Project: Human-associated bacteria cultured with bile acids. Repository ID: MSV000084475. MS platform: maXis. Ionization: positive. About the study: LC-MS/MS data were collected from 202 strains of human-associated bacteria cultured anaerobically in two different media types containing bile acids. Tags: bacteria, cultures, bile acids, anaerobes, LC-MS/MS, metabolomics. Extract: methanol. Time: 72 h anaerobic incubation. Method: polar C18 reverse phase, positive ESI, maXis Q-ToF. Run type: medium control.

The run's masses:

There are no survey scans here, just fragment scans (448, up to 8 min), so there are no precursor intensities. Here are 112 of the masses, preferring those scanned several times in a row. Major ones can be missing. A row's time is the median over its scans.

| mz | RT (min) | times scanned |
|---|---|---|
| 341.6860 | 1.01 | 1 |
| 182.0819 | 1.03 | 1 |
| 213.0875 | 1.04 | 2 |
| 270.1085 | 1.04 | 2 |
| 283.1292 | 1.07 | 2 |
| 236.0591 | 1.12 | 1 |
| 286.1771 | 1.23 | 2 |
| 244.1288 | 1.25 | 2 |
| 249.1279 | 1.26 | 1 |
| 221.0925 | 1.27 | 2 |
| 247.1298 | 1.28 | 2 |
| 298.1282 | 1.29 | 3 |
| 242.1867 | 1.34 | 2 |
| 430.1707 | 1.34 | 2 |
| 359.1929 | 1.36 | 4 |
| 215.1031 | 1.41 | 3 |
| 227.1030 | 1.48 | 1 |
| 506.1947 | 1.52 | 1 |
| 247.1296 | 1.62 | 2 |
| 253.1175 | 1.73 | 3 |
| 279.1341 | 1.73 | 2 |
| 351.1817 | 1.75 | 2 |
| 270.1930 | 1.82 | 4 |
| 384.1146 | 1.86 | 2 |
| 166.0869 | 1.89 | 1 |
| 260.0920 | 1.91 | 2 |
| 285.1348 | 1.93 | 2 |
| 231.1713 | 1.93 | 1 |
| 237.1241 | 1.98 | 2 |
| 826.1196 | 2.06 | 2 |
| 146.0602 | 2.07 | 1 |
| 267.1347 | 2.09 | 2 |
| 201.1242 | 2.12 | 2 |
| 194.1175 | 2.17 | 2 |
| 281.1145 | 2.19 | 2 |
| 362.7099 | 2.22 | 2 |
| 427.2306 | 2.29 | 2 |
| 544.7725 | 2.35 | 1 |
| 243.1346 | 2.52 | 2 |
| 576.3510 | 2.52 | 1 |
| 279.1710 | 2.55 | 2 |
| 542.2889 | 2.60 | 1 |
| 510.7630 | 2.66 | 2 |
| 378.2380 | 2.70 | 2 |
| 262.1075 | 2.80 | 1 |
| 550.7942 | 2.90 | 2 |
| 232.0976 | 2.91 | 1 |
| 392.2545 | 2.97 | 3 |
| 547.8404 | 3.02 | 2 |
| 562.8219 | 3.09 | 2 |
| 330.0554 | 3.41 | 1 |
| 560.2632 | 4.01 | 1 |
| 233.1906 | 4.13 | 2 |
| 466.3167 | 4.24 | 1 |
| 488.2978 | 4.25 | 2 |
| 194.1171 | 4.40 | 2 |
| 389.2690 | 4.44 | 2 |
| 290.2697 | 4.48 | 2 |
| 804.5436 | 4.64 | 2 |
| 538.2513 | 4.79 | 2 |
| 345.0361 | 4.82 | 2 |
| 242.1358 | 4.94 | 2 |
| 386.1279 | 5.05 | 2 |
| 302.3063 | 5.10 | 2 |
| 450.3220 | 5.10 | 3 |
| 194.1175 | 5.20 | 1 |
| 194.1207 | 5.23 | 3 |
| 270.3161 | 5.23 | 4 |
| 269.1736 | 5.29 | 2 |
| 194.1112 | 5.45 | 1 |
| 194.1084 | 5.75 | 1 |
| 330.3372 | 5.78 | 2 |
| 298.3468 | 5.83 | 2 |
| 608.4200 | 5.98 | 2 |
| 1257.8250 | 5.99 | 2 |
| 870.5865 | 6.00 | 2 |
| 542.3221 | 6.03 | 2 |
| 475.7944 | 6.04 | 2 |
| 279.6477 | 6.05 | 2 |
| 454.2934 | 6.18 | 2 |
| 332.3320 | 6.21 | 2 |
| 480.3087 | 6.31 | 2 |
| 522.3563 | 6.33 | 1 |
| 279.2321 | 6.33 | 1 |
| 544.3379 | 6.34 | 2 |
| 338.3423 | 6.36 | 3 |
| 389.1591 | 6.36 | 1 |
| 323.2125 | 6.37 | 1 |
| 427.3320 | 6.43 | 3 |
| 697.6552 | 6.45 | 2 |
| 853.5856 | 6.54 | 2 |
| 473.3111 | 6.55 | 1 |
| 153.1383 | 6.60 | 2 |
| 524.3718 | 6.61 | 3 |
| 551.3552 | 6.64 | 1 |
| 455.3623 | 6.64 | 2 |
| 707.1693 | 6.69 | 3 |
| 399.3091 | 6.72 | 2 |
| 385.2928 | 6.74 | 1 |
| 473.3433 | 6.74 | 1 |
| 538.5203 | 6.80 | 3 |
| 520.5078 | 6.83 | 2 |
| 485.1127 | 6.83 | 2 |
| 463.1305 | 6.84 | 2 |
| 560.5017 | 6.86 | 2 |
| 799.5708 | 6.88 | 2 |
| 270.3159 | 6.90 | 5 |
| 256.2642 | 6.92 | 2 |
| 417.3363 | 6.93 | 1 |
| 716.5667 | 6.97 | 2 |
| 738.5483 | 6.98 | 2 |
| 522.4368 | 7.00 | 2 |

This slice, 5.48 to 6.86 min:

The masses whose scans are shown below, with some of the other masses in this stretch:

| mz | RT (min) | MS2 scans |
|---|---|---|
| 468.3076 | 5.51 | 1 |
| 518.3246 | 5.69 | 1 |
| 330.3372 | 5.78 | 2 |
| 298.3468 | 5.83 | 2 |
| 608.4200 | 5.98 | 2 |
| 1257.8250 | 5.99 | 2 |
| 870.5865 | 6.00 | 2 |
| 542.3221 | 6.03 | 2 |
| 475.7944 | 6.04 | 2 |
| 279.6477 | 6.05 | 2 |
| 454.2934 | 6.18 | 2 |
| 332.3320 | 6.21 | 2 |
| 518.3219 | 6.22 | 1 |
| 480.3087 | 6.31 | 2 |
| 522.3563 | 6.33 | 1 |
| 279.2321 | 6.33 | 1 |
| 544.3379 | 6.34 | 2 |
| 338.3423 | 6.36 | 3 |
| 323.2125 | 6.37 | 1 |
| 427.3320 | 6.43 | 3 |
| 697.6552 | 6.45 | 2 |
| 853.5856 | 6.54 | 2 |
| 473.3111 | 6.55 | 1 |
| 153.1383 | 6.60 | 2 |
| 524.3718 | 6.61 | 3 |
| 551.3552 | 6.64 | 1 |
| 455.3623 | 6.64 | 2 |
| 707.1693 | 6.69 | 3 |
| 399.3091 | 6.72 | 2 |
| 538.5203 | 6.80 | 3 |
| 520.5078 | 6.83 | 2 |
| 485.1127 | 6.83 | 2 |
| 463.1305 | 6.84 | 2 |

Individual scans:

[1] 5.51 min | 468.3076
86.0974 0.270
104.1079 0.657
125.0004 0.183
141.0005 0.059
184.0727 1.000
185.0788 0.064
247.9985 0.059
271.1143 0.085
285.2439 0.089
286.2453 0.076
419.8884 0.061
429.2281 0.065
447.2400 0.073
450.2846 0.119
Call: Fragments are those of a lysophosphatidylcholine. Mass fits LPC 14:0, C22H46NO7P, as [M+H]+. The spectrum gives chain length, not branching or attachment site.
Peak formulas, by exact mass: 86.0974 C5H12N+; 104.1079 C5H14NO+; 125.0004 C2H6O4P+; 184.0727 C5H15NO4P+

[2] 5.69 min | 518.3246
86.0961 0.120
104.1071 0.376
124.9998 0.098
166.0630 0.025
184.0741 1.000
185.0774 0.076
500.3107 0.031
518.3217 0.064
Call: Level 3: LPC 18:3 | C26H48NO7P | [M+H]+.
Peak formulas, by exact mass: 86.0961 C5H12N+; 104.1071 C5H14NO+; 124.9998 C2H6O4P+; 184.0741 C5H15NO4P+; 518.3217 precursor

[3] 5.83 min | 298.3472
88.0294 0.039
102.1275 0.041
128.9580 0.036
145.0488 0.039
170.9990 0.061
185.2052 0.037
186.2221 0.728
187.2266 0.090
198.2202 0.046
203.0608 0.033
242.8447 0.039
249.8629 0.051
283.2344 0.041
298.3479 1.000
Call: The ion is C20H44N+. Class: Organonitrogen compounds.
Peak formulas, by exact mass: 102.1275 C6H16N+ (loss of C14H28); 186.2221 C12H28N+ (loss of C8H16); 298.3479 precursor

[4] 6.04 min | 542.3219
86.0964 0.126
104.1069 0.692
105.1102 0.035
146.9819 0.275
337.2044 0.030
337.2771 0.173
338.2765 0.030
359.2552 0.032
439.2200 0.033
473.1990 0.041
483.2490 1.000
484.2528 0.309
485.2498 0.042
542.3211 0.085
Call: Ion C26H50NNaO7P+, likely [M+Na]+ of C26H50NO7P; structure open. Class: Glycerophospholipids.
Peak formulas, by exact mass: 86.0964 C5H12N+; 104.1069 C5H14NO+; 146.9819 C2H5NaO4P+; 337.2771 C24H35N+•; 483.2490 C23H41NaO7P+ (loss of C3H9N); 542.3211 precursor

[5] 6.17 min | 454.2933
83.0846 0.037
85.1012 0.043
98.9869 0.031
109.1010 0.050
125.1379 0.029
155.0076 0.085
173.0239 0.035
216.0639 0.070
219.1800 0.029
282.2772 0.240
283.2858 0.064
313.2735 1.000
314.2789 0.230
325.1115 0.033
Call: LPE 16:0, C21H44NO7P, [M+H]+; lysophosphatidylethanolamine by its class-specific fragments.
Peak formulas, by exact mass: 85.1012 C6H13+; 109.1010 C8H13+; 216.0639 C5H15NO6P+; 313.2735 C19H37O3+ (loss of C2H8NO4P)

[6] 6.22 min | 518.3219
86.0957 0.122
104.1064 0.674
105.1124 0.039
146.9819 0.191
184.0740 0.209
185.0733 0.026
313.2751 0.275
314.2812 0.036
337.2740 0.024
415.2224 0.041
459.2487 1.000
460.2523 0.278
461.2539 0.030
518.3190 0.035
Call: Level 3: C24H50NO7P | [M+Na]+ | LPC 16:0 or isomer. Belongs to lysophosphatidylcholine.
Peak formulas, by exact mass: 86.0957 C5H12N+; 104.1064 C5H14NO+; 146.9819 C2H5NaO4P+; 415.2224 C19H37NaO6P+ (loss of C5H13NO); 459.2487 C21H41NaO7P+ (loss of C3H9N); 518.3190 precursor

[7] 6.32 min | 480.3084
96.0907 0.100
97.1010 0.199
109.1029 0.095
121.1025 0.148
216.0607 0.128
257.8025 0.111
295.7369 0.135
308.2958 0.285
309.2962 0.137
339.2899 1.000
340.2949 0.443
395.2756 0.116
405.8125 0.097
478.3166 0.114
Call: lysophosphatidylethanolamine; LPE 18:1; C23H46NO7P; [M+H]+. Double-bond position and branching are not determined.
Peak formulas, by exact mass: 97.1010 C7H13+; 308.2958 C20H38NO+ (loss of C3H9O6P); 339.2899 C21H39O3+ (loss of C2H8NO4P)

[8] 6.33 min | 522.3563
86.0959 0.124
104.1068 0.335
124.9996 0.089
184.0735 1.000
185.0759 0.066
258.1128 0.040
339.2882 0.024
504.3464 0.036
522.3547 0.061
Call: lysophosphatidylcholine; LPC 18:1; C26H52NO7P; [M+H]+.
Peak formulas, by exact mass: 86.0959 C5H12N+; 104.1068 C5H14NO+; 124.9996 C2H6O4P+; 184.0735 C5H15NO4P+; 522.3547 precursor

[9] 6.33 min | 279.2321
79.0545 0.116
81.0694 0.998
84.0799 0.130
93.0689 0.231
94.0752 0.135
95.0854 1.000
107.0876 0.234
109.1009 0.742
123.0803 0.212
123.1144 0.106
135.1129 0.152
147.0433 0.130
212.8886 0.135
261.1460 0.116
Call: Fragments with one fitting formula: 123.0803 C8H11O+, 109.1009 C8H13+, 95.0854 C7H11+, 81.0694 C6H9+, 79.0545 C6H7+.

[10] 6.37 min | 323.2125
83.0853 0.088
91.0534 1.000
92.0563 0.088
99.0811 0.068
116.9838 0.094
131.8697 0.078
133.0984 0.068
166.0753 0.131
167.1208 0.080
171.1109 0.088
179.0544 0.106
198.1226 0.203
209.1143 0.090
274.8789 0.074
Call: Ion C21H27N2O+, likely [M+H]+ of C21H26N2O; structure open.
Peak formulas, by exact mass: 83.0853 C6H11+; 91.0534 C7H7+; 99.0811 C6H11O+
Chance of each structure for C21H26N2O [M+H]+: 3-Cyclohexyl-1,1-dibenzylurea, O=C(NC1CCCCC1)N(Cc1ccccc1)Cc1ccccc1 (31%); CCC(=O)N(c1ccccc1)C1CCN(Cc2ccccc2)CC1 (3%); other (66%)

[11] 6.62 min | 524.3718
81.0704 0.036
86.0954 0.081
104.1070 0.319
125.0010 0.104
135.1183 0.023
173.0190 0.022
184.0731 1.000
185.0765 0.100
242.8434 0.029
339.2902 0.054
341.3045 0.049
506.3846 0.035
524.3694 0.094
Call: Level 3: LPC 18:0 | C26H54NO7P | [M+H]+. Branching and the place of the chain on the backbone are not determined.
Peak formulas, by exact mass: 104.1070 C5H14NO+; 184.0731 C5H15NO4P+; 339.2902 C21H39O3+; 341.3045 C21H41O3+ (loss of C5H14NO4P); 524.3694 precursor

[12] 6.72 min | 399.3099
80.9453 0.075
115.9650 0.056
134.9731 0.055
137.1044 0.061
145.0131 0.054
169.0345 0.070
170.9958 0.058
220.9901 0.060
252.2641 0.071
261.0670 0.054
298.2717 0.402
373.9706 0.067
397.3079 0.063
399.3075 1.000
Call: Unknown.

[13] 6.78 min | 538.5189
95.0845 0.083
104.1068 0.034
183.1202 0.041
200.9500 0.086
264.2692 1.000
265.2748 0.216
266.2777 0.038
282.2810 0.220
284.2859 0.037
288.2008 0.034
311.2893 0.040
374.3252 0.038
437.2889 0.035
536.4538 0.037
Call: Level 3: Cer 18:1;O2/16:0 | C34H67NO3 | [M+H]+.
Peak formulas, by exact mass: 95.0845 C7H11+; 264.2692 C18H34N+

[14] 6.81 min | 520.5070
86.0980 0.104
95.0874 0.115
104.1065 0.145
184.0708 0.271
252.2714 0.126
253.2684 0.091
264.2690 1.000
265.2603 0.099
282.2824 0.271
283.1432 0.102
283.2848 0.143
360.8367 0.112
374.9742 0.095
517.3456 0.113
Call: Cer 18:1;O2/16:0, C34H67NO3, [M+H-H2O]+; ceramide by its class-specific fragments.
Peak formulas, by exact mass: 264.2690 C18H34N+

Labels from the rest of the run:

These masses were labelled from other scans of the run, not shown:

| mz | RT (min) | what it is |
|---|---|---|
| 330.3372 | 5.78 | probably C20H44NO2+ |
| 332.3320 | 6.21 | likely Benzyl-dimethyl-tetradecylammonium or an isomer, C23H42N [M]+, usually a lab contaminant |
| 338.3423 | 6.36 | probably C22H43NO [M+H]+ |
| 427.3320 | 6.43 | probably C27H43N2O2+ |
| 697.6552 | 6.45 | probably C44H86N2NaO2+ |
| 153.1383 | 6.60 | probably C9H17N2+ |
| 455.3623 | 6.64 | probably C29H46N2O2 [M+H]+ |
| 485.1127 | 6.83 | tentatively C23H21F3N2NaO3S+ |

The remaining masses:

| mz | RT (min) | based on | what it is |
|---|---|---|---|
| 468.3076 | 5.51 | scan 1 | LPC 14:0, C22H46NO7P [M+H]+ |
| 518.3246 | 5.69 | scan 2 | LPC 18:3, C26H48NO7P [M+H]+ |
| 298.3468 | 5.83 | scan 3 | C20H44N+ |
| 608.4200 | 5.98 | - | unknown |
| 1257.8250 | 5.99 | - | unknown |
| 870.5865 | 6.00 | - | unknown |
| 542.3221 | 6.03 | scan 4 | probably C26H50NO7P [M+Na]+ |
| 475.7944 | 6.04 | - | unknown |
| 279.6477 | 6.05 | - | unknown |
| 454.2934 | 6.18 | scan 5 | LPE 16:0, C21H44NO7P [M+H]+ |
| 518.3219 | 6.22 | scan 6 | tentatively LPC 16:0 or an isomer, C24H50NO7P [M+Na]+ |
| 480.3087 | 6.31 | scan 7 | LPE 18:1, C23H46NO7P [M+H]+ |
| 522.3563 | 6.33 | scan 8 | LPC 18:1, C26H52NO7P [M+H]+ |
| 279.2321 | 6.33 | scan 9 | unknown |
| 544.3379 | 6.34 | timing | probably [M+Na]+ of the molecule that gives 522.3563 (LPC 18:1) |
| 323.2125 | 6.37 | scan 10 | probably C21H26N2O [M+H]+ |
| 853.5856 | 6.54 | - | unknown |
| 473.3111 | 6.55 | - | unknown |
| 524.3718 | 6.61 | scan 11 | LPC 18:0, C26H54NO7P [M+H]+ |
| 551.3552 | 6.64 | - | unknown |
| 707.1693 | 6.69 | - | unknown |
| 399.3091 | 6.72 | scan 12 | unknown |
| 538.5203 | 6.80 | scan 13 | Cer 18:1;O2/16:0, C34H67NO3 [M+H]+ |
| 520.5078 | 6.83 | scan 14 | Cer 18:1;O2/16:0, C34H67NO3 [M+H-H2O]+ |
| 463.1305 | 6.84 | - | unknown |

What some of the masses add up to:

- At 6.33 min, 2 masses probably come from one molecule, LPC 18:1 (C26H52NO7P): 522.3563 [M+H]+ and 544.3379 [M+Na]+.